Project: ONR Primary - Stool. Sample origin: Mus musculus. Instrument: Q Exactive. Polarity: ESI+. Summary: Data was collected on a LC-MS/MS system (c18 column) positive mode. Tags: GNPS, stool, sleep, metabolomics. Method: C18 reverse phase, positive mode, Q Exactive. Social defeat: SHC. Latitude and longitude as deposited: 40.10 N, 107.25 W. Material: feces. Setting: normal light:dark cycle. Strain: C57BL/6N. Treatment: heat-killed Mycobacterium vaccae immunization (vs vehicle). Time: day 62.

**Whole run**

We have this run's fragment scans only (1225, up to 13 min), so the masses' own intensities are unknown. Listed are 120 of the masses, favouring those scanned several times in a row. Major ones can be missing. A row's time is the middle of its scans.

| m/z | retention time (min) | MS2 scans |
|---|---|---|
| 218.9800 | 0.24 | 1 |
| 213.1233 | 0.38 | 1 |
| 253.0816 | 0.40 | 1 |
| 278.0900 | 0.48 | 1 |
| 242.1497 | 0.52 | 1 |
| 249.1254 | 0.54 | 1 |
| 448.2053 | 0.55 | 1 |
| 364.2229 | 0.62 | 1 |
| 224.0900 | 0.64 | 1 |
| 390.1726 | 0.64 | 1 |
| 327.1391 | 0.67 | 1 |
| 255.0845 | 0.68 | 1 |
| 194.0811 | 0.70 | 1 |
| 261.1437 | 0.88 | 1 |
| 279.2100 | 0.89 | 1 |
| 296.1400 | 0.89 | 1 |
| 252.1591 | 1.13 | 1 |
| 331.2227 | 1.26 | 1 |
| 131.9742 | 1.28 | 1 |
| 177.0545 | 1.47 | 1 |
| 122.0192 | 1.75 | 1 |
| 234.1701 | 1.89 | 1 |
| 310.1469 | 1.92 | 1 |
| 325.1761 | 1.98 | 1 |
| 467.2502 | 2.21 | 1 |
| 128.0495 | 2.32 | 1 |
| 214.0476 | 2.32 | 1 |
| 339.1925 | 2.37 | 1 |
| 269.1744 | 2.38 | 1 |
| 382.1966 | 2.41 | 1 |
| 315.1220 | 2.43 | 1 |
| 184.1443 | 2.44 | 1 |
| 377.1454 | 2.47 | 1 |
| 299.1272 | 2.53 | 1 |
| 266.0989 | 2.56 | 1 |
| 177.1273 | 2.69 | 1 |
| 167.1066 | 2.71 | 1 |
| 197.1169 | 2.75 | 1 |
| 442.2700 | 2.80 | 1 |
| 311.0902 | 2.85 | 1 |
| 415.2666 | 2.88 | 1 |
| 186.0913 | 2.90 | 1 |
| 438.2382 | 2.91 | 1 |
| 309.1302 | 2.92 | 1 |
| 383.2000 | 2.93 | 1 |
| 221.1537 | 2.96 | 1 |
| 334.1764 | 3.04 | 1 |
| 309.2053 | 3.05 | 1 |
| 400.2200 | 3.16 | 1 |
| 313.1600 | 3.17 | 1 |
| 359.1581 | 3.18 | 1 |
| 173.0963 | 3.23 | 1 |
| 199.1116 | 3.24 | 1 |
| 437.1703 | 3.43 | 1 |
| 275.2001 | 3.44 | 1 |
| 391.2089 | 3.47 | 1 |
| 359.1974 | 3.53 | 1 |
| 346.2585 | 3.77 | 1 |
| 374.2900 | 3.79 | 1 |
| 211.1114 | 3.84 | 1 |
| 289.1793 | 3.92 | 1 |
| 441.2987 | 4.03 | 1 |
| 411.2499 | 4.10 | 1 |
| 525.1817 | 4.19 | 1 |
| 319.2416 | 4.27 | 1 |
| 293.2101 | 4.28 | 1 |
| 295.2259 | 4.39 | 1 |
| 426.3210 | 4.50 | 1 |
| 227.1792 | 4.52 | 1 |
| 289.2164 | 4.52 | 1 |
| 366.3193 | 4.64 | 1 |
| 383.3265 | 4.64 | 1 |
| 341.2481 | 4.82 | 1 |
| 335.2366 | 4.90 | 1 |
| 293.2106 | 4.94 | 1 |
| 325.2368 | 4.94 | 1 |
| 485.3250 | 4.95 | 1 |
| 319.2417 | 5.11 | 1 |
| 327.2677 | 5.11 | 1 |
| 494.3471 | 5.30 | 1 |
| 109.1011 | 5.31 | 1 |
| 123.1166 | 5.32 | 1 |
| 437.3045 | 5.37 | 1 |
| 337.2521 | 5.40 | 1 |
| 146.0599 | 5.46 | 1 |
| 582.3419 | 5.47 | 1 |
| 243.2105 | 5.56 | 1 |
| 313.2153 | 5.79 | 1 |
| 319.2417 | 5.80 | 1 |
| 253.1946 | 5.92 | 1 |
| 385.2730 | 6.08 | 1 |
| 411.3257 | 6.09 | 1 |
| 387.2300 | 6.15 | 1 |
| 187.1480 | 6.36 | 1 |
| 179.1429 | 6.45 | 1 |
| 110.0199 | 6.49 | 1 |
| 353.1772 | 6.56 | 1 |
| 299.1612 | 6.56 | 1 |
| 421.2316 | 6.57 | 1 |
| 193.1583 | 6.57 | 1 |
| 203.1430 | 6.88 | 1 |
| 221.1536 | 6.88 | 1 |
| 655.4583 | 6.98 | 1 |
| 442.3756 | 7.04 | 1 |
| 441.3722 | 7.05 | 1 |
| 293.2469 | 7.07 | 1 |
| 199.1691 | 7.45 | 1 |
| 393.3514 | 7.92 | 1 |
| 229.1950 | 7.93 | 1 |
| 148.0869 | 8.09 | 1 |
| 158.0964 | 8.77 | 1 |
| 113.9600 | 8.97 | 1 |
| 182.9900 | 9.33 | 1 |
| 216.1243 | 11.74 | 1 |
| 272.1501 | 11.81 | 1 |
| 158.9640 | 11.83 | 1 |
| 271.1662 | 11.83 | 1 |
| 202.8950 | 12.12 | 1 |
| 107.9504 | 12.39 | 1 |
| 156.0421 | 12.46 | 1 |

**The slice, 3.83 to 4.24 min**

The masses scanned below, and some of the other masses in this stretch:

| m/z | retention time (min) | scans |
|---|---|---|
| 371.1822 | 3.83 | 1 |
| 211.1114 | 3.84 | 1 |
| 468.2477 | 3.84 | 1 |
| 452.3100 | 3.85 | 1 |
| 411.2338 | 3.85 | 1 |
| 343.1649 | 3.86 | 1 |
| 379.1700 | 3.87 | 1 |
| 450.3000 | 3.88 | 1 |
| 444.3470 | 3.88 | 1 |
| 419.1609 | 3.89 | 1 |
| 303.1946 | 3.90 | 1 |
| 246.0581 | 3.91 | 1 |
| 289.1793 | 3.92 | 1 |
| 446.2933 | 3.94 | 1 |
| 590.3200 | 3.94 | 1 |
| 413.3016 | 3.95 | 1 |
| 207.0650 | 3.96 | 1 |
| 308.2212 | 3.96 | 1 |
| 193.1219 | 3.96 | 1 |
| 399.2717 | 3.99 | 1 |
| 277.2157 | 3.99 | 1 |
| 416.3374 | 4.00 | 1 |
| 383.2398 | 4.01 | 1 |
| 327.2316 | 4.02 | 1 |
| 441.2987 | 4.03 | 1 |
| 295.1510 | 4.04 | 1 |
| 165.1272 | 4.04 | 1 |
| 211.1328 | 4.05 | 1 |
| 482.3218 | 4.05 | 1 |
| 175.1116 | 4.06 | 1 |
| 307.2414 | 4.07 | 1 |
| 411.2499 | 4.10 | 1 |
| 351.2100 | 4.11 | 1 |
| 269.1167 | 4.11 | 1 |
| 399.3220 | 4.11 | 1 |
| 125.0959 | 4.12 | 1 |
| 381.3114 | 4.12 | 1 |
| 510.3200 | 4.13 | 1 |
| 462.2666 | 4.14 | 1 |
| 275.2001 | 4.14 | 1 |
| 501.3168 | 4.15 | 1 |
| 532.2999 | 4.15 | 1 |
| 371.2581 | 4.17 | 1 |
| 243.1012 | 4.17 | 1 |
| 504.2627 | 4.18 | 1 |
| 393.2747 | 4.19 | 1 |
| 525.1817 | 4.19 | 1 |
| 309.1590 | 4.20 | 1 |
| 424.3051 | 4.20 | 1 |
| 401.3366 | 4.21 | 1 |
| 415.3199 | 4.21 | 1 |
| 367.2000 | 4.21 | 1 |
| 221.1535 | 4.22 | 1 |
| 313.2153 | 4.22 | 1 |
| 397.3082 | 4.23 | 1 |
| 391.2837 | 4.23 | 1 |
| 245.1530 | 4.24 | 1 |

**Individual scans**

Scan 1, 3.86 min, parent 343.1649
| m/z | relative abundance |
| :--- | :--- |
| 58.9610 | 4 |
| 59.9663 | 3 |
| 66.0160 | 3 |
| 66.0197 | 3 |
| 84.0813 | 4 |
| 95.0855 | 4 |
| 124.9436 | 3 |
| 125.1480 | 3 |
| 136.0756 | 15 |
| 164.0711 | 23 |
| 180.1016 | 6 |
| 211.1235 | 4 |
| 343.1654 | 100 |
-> Ion C19H23N2O4+, likely [M+H]+ of C19H22N2O4; structure open. (p = 0.86).
Annotated peaks: m/z 84.0813 C5H10N+; m/z 95.0855 C7H11+; m/z 136.0756 C8H10NO+; m/z 164.0711 C9H10NO2+; m/z 180.1016 C10H14NO2+; m/z 211.1235 C14H15N2+; m/z 343.1654 C19H23N2O4+ (precursor)

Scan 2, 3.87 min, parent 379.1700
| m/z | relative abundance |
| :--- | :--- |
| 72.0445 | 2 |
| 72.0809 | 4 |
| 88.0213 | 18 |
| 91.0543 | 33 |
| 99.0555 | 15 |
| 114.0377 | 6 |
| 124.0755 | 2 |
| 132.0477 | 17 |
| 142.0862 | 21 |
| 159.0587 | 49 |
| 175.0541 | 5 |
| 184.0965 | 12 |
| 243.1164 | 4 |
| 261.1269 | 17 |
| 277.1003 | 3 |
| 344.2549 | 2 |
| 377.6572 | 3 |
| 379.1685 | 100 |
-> Ion formula C19H27N2O4S+; adduct and structure open. (p = 0.91).
Possible structures for C19H28N2O5S [M+H-H2O]+ (probability): CC(C)(CO)C(O)C(=O)NCCC(=O)NCCSC(=O)Cc1ccccc1 (in silico), p=0.13; not listed, p=0.87
Annotated peaks: m/z 72.0445 C3H6NO+; m/z 72.0809 C4H10N+; m/z 88.0213 C3H6NS+; m/z 91.0543 C7H7+; m/z 99.0555 C4H7N2O+; m/z 114.0377 C5H8NS+; m/z 124.0755 C7H10NO+; m/z 132.0477 C5H10NOS+; m/z 142.0862 C7H12NO2+; m/z 159.0587 C6H11N2OS+; m/z 184.0965 C9H14NO3+; m/z 243.1164 C11H19N2O2S+; m/z 261.1269 C11H21N2O3S+; m/z 277.1003 C14H17N2O2S+; m/z 379.1685 C19H27N2O4S+ (precursor)

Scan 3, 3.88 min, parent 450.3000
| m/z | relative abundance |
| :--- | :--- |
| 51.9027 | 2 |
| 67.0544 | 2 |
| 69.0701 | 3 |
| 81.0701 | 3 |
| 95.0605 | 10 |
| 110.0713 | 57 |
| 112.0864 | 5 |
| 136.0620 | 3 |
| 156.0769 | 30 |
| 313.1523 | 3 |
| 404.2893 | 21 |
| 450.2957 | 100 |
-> Small ions: 156.0769 C6H10N3O2+, 112.0864 C5H10N3+, 110.0713 C5H8N3+, 95.0605 C5H7N2+, 81.0701 C6H9+. No formula scored well. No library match.

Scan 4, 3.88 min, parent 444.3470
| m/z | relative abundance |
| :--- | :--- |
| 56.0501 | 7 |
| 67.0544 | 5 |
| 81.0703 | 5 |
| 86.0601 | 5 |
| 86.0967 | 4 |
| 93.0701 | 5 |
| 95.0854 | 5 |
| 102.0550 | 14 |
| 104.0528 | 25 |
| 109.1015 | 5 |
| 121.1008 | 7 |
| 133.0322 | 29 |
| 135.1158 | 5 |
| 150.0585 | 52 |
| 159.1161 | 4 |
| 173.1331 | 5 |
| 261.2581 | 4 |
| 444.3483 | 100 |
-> Best ion formula, uncertain: C28H46NO3+. This scan alone may not settle the call.

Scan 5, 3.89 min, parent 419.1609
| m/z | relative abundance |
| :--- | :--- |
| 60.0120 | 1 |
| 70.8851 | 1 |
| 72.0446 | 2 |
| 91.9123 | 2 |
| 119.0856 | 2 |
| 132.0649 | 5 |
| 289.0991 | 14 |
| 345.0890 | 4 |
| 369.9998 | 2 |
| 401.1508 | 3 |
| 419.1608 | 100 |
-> Ion C19H28N2NaO5S+, likely [M+Na]+ of C19H28N2O5S; structure open. (p = 0.90).
Possible structures for C19H28N2O5S [M+Na]+ (probability): CC(C)(CO)C(O)C(=O)NCCC(=O)NCCSC(=O)Cc1ccccc1 (in silico), p=0.21; not listed, p=0.79
Annotated peaks: m/z 72.0446 C3H6NO+; m/z 119.0856 C9H11+; m/z 132.0649 C5H10NO3+; m/z 289.0991 C13H18N2NaO2S+; m/z 345.0890 C15H18N2NaO4S+; m/z 401.1508 C19H26N2NaO4S+; m/z 419.1608 C19H28N2NaO5S+ (precursor)

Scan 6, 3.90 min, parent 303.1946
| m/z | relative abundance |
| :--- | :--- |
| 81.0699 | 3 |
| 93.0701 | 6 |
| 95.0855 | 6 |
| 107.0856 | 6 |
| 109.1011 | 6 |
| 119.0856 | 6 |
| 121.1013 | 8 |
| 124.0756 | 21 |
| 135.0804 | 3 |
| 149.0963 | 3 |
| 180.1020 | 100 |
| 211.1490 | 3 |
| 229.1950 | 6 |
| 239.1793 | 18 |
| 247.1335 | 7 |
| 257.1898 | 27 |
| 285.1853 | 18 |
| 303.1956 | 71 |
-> Best ion formula, uncertain: C19H27O3+. Another ion of the same compound would help confirm this.

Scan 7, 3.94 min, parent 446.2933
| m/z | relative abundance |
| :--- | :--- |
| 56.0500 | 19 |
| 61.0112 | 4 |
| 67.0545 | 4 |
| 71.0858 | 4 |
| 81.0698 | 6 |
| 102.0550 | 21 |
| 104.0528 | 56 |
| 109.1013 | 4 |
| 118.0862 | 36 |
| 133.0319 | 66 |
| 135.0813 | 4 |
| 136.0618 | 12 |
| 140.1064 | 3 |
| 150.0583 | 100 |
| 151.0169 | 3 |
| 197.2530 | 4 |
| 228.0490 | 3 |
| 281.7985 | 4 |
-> Ion C23H44NO5S+, likely [M+H]+ of C23H43NO5S; structure open. (p = 0.92). Class: Carboxylic acids and derivatives.
Annotated peaks: m/z 56.0500 C3H6N+; m/z 61.0112 C2H5S+; m/z 71.0858 C5H11+; m/z 81.0698 C6H9+; m/z 102.0550 C4H8NO2+; m/z 104.0528 C4H10NS+; m/z 118.0862 C5H12NO2+; m/z 133.0319 C5H9O2S+; m/z 150.0583 C5H12NO2S+

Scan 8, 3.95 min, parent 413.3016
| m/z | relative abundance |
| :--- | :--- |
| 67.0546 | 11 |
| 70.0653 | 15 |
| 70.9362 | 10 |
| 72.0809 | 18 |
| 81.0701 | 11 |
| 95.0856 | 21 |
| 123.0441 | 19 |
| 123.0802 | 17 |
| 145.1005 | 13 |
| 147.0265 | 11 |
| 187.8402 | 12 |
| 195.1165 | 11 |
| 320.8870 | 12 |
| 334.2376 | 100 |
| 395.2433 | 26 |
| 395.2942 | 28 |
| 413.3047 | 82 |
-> Candidate ion formulas, none certain: C22H41N2O5+ 0.73. Top candidate: [M+H]+ of C22H40N2O5. If C22H41N2O5+: fragments: 334.2376 C20H32NO3+, 195.1165 C15H15+, 145.1005 C11H13+, 123.0802 C8H11O+, 123.0441 C7H7O2+, 95.0856 C7H11+, 81.0701 C6H9+, 72.0809 C4H10N+, 70.0653 C4H8N+, 67.0546 C5H7+. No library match.

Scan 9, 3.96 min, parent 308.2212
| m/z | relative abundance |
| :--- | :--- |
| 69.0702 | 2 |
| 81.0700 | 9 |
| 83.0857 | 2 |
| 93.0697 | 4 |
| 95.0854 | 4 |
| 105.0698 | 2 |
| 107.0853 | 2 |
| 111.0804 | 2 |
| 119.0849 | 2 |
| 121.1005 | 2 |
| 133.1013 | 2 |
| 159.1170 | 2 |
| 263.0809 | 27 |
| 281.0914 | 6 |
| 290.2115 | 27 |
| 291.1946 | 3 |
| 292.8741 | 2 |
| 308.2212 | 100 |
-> Ion formula C18H30NO3+; adduct and structure open. This scan alone may not settle the call. (p = 0.96).
Possible structures for C18H29NO3 [M+H]+ (probability): O=C(O)CC1(CN2CC3(CCCCC3)CC2=O)CCCCC1, p=0.22; not listed, p=0.78
Annotated peaks: m/z 69.0702 C5H9+; m/z 81.0700 C6H9+; m/z 83.0857 C6H11+; m/z 93.0697 C7H9+; m/z 95.0854 C7H11+; m/z 105.0698 C8H9+; m/z 107.0853 C8H11+; m/z 111.0804 C7H11O+; m/z 119.0849 C9H11+; m/z 121.1005 C9H13+; m/z 133.1013 C10H13+; m/z 159.1170 C12H15+; m/z 290.2115 C18H28NO2+; m/z 291.1946 C18H27O3+; m/z 308.2212 C18H30NO3+ (precursor)

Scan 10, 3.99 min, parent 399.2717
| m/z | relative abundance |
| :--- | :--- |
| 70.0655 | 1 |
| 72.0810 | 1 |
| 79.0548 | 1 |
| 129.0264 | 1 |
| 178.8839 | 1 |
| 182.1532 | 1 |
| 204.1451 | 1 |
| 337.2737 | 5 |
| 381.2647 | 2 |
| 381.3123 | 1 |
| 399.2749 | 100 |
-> Small ions: 79.0548 C6H7+, 72.0810 C4H10N+, 70.0655 C4H8N+. No formula scored well. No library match.

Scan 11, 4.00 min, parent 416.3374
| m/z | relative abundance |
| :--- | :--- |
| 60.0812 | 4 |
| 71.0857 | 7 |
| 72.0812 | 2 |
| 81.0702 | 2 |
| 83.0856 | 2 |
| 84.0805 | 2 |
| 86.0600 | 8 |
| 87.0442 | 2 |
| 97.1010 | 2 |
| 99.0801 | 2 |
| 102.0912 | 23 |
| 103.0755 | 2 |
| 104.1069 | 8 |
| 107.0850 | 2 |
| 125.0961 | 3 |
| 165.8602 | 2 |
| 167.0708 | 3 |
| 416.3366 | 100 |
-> Best ion formula, uncertain: C23H46NO5+. (p = 0.85).
Annotated peaks: m/z 60.0812 C3H10N+; m/z 71.0857 C5H11+; m/z 72.0812 C4H10N+; m/z 81.0702 C6H9+; m/z 83.0856 C6H11+; m/z 84.0805 C5H10N+; m/z 86.0600 C4H8NO+; m/z 87.0442 C4H7O2+; m/z 97.1010 C7H13+; m/z 99.0801 C6H11O+; m/z 102.0912 C5H12NO+; m/z 103.0755 C5H11O2+; m/z 104.1069 C5H14NO+; m/z 107.0850 C8H11+; m/z 125.0961 C8H13O+; m/z 167.0708 C9H11O3+; m/z 416.3366 C23H46NO5+ (precursor)

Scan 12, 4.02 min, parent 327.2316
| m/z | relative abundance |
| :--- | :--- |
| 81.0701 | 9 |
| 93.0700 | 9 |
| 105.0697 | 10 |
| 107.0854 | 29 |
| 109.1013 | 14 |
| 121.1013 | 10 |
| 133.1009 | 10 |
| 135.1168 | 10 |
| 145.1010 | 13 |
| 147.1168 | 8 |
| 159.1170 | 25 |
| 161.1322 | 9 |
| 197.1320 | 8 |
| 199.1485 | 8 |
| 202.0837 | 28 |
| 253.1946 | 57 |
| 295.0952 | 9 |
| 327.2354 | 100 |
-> Small ions: 161.1322 C12H17+, 159.1170 C12H15+, 147.1168 C11H15+, 145.1010 C11H13+, 135.1168 C10H15+, 133.1009 C10H13+, 121.1013 C9H13+, 109.1013 C8H13+, 107.0854 C8H11+, 105.0697 C8H9+, 93.0700 C7H9+, 81.0701 C6H9+. No formula scored well. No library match.

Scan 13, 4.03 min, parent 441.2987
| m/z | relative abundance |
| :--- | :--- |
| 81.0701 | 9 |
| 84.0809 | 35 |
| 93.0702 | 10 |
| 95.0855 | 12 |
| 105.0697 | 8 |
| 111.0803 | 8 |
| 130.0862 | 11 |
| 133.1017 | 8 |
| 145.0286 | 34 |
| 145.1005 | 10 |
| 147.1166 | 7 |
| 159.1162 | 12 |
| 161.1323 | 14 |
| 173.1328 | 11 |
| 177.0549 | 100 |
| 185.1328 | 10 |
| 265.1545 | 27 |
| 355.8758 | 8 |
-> Small ions: 173.1328 C13H17+, 161.1323 C12H17+, 159.1162 C12H15+, 147.1166 C11H15+, 145.1005 C11H13+, 133.1017 C10H13+, 130.0862 C6H12NO2+, 111.0803 C7H11O+, 105.0697 C8H9+, 95.0855 C7H11+, 93.0702 C7H9+, 84.0809 C5H10N+, 81.0701 C6H9+. No formula scored well. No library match.

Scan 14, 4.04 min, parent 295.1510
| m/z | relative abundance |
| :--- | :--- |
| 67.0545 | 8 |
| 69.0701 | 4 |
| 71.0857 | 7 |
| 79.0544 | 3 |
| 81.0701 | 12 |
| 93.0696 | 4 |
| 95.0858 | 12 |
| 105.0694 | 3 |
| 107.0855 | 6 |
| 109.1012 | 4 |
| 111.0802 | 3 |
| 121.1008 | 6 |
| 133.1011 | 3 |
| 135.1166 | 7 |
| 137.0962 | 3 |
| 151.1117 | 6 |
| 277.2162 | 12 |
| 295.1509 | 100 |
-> Best ion formula, uncertain: C14H24NaO5+. (p = 0.52).
Annotated peaks: m/z 67.0545 C5H7+; m/z 69.0701 C5H9+; m/z 71.0857 C5H11+; m/z 79.0544 C6H7+; m/z 81.0701 C6H9+; m/z 93.0696 C7H9+; m/z 95.0858 C7H11+; m/z 105.0694 C8H9+; m/z 107.0855 C8H11+; m/z 109.1012 C8H13+; m/z 111.0802 C7H11O+; m/z 121.1008 C9H13+; m/z 133.1011 C10H13+; m/z 135.1166 C10H15+; m/z 137.0962 C9H13O+; m/z 151.1117 C10H15O+; m/z 295.1509 C14H24NaO5+ (precursor)

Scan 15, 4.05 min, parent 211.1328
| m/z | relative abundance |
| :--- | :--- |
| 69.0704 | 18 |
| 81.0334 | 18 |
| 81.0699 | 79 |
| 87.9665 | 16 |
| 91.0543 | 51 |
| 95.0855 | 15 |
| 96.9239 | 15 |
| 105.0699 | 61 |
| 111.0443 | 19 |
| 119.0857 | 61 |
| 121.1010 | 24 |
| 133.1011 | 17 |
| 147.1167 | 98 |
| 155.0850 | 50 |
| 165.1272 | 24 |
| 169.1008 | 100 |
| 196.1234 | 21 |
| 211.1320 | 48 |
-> Ion formula C12H19O3+; adduct and structure open. (p = 1.00).
Annotated peaks: m/z 69.0704 C5H9+; m/z 81.0334 C5H5O+; m/z 81.0699 C6H9+; m/z 91.0543 C7H7+; m/z 95.0855 C7H11+; m/z 105.0699 C8H9+; m/z 111.0443 C6H7O2+; m/z 119.0857 C9H11+; m/z 121.1010 C9H13+; m/z 133.1011 C10H13+; m/z 147.1167 C11H15+; m/z 165.1272 C11H17O+; m/z 211.1320 C12H19O3+ (precursor)

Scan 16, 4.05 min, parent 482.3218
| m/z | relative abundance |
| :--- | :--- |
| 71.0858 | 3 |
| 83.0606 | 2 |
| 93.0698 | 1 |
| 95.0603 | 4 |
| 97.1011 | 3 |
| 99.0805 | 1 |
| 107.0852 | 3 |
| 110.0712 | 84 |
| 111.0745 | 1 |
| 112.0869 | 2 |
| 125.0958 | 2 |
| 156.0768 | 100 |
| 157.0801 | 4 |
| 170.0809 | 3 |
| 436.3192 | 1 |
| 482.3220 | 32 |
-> Best ion formula, uncertain: C25H44N3O6+. This scan alone may not settle the call. (p = 0.86).
Annotated peaks: m/z 110.0712 C5H8N3+; m/z 156.0768 C6H10N3O2+; m/z 482.3220 C25H44N3O6+ (precursor)

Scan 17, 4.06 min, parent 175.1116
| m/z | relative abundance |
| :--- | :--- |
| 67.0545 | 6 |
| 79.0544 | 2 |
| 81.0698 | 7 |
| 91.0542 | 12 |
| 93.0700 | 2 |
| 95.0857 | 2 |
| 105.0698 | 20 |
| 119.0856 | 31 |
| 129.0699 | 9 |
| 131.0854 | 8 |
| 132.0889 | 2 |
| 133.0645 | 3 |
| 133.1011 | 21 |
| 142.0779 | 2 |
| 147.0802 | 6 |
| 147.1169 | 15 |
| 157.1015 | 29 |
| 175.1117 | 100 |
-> Ion formula C12H15O+; adduct and structure open. (p = 1.00).
Annotated peaks: m/z 67.0545 C5H7+; m/z 79.0544 C6H7+; m/z 81.0698 C6H9+; m/z 91.0542 C7H7+; m/z 93.0700 C7H9+; m/z 95.0857 C7H11+; m/z 105.0698 C8H9+; m/z 119.0856 C9H11+; m/z 129.0699 C10H9+; m/z 131.0854 C10H11+; m/z 133.0645 C9H9O+; m/z 133.1011 C10H13+; m/z 147.0802 C10H11O+; m/z 147.1169 C11H15+; m/z 157.1015 C12H13+; m/z 175.1117 C12H15O+ (precursor)

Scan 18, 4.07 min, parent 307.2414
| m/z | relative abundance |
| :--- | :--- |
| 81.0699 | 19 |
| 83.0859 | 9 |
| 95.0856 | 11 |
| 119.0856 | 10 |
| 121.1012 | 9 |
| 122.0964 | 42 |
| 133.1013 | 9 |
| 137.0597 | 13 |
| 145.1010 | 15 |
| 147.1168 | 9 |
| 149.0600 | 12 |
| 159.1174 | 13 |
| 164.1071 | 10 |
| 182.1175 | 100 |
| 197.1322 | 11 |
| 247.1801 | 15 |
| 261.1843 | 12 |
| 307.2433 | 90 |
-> Ion formula C23H31+; adduct and structure open. Possibly formed in the source. Much of the strong signal is not assigned to this ion.

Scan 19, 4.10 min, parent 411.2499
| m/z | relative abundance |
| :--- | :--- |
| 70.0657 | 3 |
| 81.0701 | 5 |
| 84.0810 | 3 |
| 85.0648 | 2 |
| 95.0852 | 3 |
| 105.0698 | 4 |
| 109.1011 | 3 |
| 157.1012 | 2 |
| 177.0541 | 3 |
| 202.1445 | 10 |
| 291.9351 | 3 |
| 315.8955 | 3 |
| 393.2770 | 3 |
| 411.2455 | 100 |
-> Small ions: 157.1012 C12H13+, 109.1011 C8H13+, 105.0698 C8H9+, 95.0852 C7H11+, 85.0648 C5H9O+, 84.0810 C5H10N+, 81.0701 C6H9+, 70.0657 C4H8N+. No formula scored well. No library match.

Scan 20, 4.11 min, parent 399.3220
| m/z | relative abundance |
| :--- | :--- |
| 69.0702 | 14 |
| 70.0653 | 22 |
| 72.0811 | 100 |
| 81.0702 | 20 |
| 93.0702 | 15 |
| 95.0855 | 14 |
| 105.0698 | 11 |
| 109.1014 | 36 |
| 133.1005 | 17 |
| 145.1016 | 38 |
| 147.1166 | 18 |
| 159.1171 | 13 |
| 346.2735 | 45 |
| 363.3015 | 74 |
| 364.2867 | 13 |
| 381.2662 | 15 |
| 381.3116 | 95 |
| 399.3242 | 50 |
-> Ion C22H43N2O4+, likely [M+H]+ of C22H42N2O4; structure open. (p = 0.79).
Annotated peaks: m/z 69.0702 C5H9+; m/z 70.0653 C4H8N+; m/z 72.0811 C4H10N+; m/z 81.0702 C6H9+; m/z 93.0702 C7H9+; m/z 95.0855 C7H11+; m/z 105.0698 C8H9+; m/z 109.1014 C8H13+; m/z 133.1005 C10H13+; m/z 145.1016 C11H13+; m/z 147.1166 C11H15+; m/z 159.1171 C12H15+; m/z 346.2735 C22H36NO2+; m/z 363.3015 C22H39N2O2+; m/z 381.3116 C22H41N2O3+; m/z 399.3242 C22H43N2O4+ (precursor)

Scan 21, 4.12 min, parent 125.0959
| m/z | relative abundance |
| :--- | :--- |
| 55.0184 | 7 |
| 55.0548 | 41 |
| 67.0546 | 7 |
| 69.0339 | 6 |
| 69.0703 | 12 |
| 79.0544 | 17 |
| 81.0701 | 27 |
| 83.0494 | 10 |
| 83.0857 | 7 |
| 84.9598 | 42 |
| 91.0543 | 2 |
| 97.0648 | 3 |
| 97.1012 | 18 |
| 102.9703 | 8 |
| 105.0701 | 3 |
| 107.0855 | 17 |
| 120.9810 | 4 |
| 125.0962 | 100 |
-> Ion C8H13O+, likely [M+H]+ of C8H12O; structure open. (p = 0.79).
Annotated peaks: m/z 55.0184 C3H3O+; m/z 55.0548 C4H7+; m/z 67.0546 C5H7+; m/z 69.0339 C4H5O+; m/z 69.0703 C5H9+; m/z 79.0544 C6H7+; m/z 81.0701 C6H9+; m/z 83.0494 C5H7O+; m/z 83.0857 C6H11+; m/z 91.0543 C7H7+; m/z 97.0648 C6H9O+; m/z 97.1012 C7H13+; m/z 107.0855 C8H11+; m/z 125.0962 C8H13O+ (precursor)

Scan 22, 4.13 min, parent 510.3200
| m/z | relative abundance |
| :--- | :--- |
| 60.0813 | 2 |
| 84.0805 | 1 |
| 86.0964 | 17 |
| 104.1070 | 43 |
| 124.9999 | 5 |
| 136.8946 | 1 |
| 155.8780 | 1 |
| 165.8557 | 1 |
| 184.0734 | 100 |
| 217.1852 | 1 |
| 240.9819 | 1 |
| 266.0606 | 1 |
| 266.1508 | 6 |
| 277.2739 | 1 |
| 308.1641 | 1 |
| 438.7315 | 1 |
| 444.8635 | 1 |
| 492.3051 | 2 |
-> Tentatively the lipid LPC 16:1;O (C24H48NO8P, [M+H]+). (p = 0.94).
Annotated peaks: m/z 86.0964 C5H12N+; m/z 104.1070 C5H14NO+; m/z 124.9999 C2H6O4P+; m/z 184.0734 C5H15NO4P+; m/z 266.1508 C11H25NO4P+

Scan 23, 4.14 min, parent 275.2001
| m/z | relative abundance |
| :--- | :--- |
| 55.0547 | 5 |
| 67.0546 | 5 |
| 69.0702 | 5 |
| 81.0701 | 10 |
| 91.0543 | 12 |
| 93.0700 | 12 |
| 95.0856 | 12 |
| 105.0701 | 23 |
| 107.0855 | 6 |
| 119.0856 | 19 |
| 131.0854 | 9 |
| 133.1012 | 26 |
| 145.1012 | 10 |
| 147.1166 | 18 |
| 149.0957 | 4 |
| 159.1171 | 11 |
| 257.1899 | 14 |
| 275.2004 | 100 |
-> Ion formula C18H27O2+; adduct and structure open. (p = 1.00).
Annotated peaks: m/z 55.0547 C4H7+; m/z 67.0546 C5H7+; m/z 69.0702 C5H9+; m/z 81.0701 C6H9+; m/z 91.0543 C7H7+; m/z 93.0700 C7H9+; m/z 95.0856 C7H11+; m/z 105.0701 C8H9+; m/z 107.0855 C8H11+; m/z 119.0856 C9H11+; m/z 131.0854 C10H11+; m/z 133.1012 C10H13+; m/z 145.1012 C11H13+; m/z 147.1166 C11H15+; m/z 149.0957 C10H13O+; m/z 159.1171 C12H15+; m/z 257.1899 C18H25O+; m/z 275.2004 C18H27O2+ (precursor)

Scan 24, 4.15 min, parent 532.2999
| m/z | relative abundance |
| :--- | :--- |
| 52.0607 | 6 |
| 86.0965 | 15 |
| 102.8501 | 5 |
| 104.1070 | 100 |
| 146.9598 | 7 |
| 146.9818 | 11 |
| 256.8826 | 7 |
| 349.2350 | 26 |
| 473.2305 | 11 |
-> Elutes with scan 22, and together they fit one molecule, C24H48NO8P, as [M+H]+ there and [M+Na]+ here. So this ion is probably C24H48NNaO8P+.
Annotated peaks: m/z 86.0965 C5H12N+; m/z 104.1070 C5H14NO+; m/z 146.9818 C2H5NaO4P+; m/z 349.2350 C19H34NaO4+

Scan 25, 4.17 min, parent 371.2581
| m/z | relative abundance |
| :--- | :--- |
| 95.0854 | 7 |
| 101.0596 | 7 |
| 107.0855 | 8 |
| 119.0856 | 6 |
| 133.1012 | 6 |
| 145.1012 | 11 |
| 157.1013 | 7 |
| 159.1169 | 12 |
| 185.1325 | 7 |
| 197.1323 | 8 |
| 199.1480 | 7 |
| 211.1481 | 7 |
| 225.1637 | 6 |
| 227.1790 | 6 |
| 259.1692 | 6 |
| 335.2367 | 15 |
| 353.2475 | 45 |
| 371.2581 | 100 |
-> Ion formula C24H35O3+; adduct and structure open. (p = 1.00). Class: Steroids and steroid derivatives. Possibly formed in the source.
Annotated peaks: m/z 95.0854 C7H11+; m/z 101.0596 C5H9O2+; m/z 107.0855 C8H11+; m/z 119.0856 C9H11+; m/z 133.1012 C10H13+; m/z 145.1012 C11H13+; m/z 157.1013 C12H13+; m/z 159.1169 C12H15+; m/z 185.1325 C14H17+; m/z 197.1323 C15H17+; m/z 199.1480 C15H19+; m/z 211.1481 C16H19+; m/z 225.1637 C17H21+; m/z 227.1790 C17H23+; m/z 259.1692 C17H23O2+; m/z 335.2367 C24H31O+; m/z 353.2475 C24H33O2+; m/z 371.2581 C24H35O3+ (precursor)

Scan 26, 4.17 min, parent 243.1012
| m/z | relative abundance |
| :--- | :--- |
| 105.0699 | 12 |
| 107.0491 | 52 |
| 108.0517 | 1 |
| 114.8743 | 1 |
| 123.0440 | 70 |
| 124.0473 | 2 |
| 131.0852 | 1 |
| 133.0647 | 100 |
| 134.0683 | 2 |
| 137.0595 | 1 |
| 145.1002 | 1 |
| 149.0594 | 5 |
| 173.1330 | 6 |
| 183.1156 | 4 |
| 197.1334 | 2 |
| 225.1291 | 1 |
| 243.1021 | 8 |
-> Putatively Equol (C15H14O3, [M+H]+): Oc1ccc(C2COc3cc(O)ccc3C2)cc1.
Annotated peaks: m/z 105.0699 C8H9+; m/z 107.0491 C7H7O+ hydroxybenzyl; m/z 123.0440 C7H7O2+; m/z 133.0647 C9H9O+; m/z 137.0595 C8H9O2+; m/z 149.0594 C9H9O2+ (piece *C1COc2cc(O)ccc2C1); m/z 243.1021 C15H15O3+ (precursor)

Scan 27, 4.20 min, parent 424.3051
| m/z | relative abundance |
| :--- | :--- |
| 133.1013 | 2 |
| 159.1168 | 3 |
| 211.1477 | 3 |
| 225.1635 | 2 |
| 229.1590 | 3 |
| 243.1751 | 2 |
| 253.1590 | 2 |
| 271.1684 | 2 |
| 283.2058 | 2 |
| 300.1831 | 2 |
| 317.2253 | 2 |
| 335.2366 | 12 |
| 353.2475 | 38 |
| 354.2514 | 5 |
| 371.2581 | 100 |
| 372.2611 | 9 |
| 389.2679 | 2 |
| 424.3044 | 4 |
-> [M+NH4]+ of C24H38O5; probably 3-Dehydrocholic acid, CC(CCC(=O)O)C1CCC2C3C(O)CC4CC(=O)CCC4(C)C3CC(O)C12C or a near isomer. (p = 0.88).
Possible structures for C24H38O5 [M+NH4]+ (probability): 3-Dehydrocholic acid, CC(CCC(=O)O)C1CCC2C3C(O)CC4CC(=O)CCC4(C)C3CC(O)C12C, p=0.39; not listed, p=0.61
Annotated peaks: m/z 335.2366 C24H31O+; m/z 353.2475 C24H33O2+; m/z 371.2581 C24H35O3+; m/z 424.3044 C24H42NO5+ (precursor)

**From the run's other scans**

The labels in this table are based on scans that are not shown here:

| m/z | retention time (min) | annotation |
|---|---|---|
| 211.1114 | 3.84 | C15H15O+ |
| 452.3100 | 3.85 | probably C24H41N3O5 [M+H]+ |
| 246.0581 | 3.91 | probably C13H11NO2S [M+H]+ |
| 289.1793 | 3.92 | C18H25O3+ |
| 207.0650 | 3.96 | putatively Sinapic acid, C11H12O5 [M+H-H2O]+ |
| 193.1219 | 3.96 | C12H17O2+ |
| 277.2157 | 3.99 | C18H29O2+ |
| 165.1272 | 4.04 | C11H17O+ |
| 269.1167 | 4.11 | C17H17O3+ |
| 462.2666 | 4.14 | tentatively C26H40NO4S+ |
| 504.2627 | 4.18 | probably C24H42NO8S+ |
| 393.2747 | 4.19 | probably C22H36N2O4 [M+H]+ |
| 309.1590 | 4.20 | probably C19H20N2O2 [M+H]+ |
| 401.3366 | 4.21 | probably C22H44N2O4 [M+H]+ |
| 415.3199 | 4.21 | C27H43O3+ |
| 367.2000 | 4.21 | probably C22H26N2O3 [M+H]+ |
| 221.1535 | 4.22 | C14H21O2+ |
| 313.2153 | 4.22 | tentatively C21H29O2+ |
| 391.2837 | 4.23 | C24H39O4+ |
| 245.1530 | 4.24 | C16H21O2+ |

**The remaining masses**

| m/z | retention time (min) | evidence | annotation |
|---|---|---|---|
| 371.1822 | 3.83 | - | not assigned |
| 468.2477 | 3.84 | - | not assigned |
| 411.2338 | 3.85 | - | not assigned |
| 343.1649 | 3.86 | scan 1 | probably C19H22N2O4 [M+H]+ |
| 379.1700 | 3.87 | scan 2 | C19H27N2O4S+ |
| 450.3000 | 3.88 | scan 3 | not assigned |
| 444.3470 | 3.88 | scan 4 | tentatively C28H46NO3+ |
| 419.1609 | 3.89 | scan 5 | probably C19H28N2O5S [M+Na]+ |
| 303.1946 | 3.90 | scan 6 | tentatively C19H27O3+ |
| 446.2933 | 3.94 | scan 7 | probably C23H43NO5S [M+H]+ |
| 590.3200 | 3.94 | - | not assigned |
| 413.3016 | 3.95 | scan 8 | not assigned |
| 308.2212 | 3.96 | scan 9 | probably C18H30NO3+ |
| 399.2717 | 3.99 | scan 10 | not assigned |
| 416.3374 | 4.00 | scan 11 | tentatively C23H46NO5+ |
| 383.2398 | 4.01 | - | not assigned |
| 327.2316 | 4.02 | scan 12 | not assigned |
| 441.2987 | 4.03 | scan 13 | not assigned |
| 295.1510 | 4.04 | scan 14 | tentatively C14H24NaO5+ |
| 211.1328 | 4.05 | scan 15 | C12H19O3+ |
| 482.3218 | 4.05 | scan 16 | tentatively C25H44N3O6+ |
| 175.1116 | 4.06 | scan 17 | C12H15O+ |
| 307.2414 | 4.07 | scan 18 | probably C23H31+ (the spectrum may be mixed) |
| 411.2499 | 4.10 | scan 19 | not assigned |
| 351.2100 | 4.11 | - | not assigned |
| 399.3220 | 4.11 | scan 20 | probably C22H42N2O4 [M+H]+ |
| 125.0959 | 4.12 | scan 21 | probably C8H12O [M+H]+ |
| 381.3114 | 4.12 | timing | probably [M+H-H2O]+ of the molecule that gives 399.3220 (C22H42N2O4) |
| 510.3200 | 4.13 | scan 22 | tentatively LPC 16:1;O, C24H48NO8P [M+H]+ |
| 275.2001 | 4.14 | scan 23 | C18H27O2+ |
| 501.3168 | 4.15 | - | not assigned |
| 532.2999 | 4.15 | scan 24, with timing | probably [M+Na]+ of the molecule that gives 510.3200 (tentatively LPC 16:1;O) |
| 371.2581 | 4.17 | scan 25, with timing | probably [M+H-2H2O]+ of the molecule that gives 424.3051 (likely 3-Dehydrocholic acid or an isomer) |
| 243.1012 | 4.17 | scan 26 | putatively Equol, C15H14O3 [M+H]+ |
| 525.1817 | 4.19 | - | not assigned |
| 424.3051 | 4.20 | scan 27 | likely 3-Dehydrocholic acid or an isomer, C24H38O5 [M+NH4]+ |
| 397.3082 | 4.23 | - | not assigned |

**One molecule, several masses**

- At 4.11 min, 2 masses probably come from one molecule, C22H42N2O4: 399.3220 [M+H]+ and 381.3114 [M+H-H2O]+.
- At 4.13 min, 2 masses probably come from one molecule, tentatively LPC 16:1;O (C24H48NO8P): 510.3200 [M+H]+ and 532.2999 [M+Na]+.
- At 4.20 min, 2 masses probably come from one molecule, likely 3-Dehydrocholic acid or an isomer (C24H38O5): 424.3051 [M+NH4]+ and 371.2581 [M+H-2H2O]+.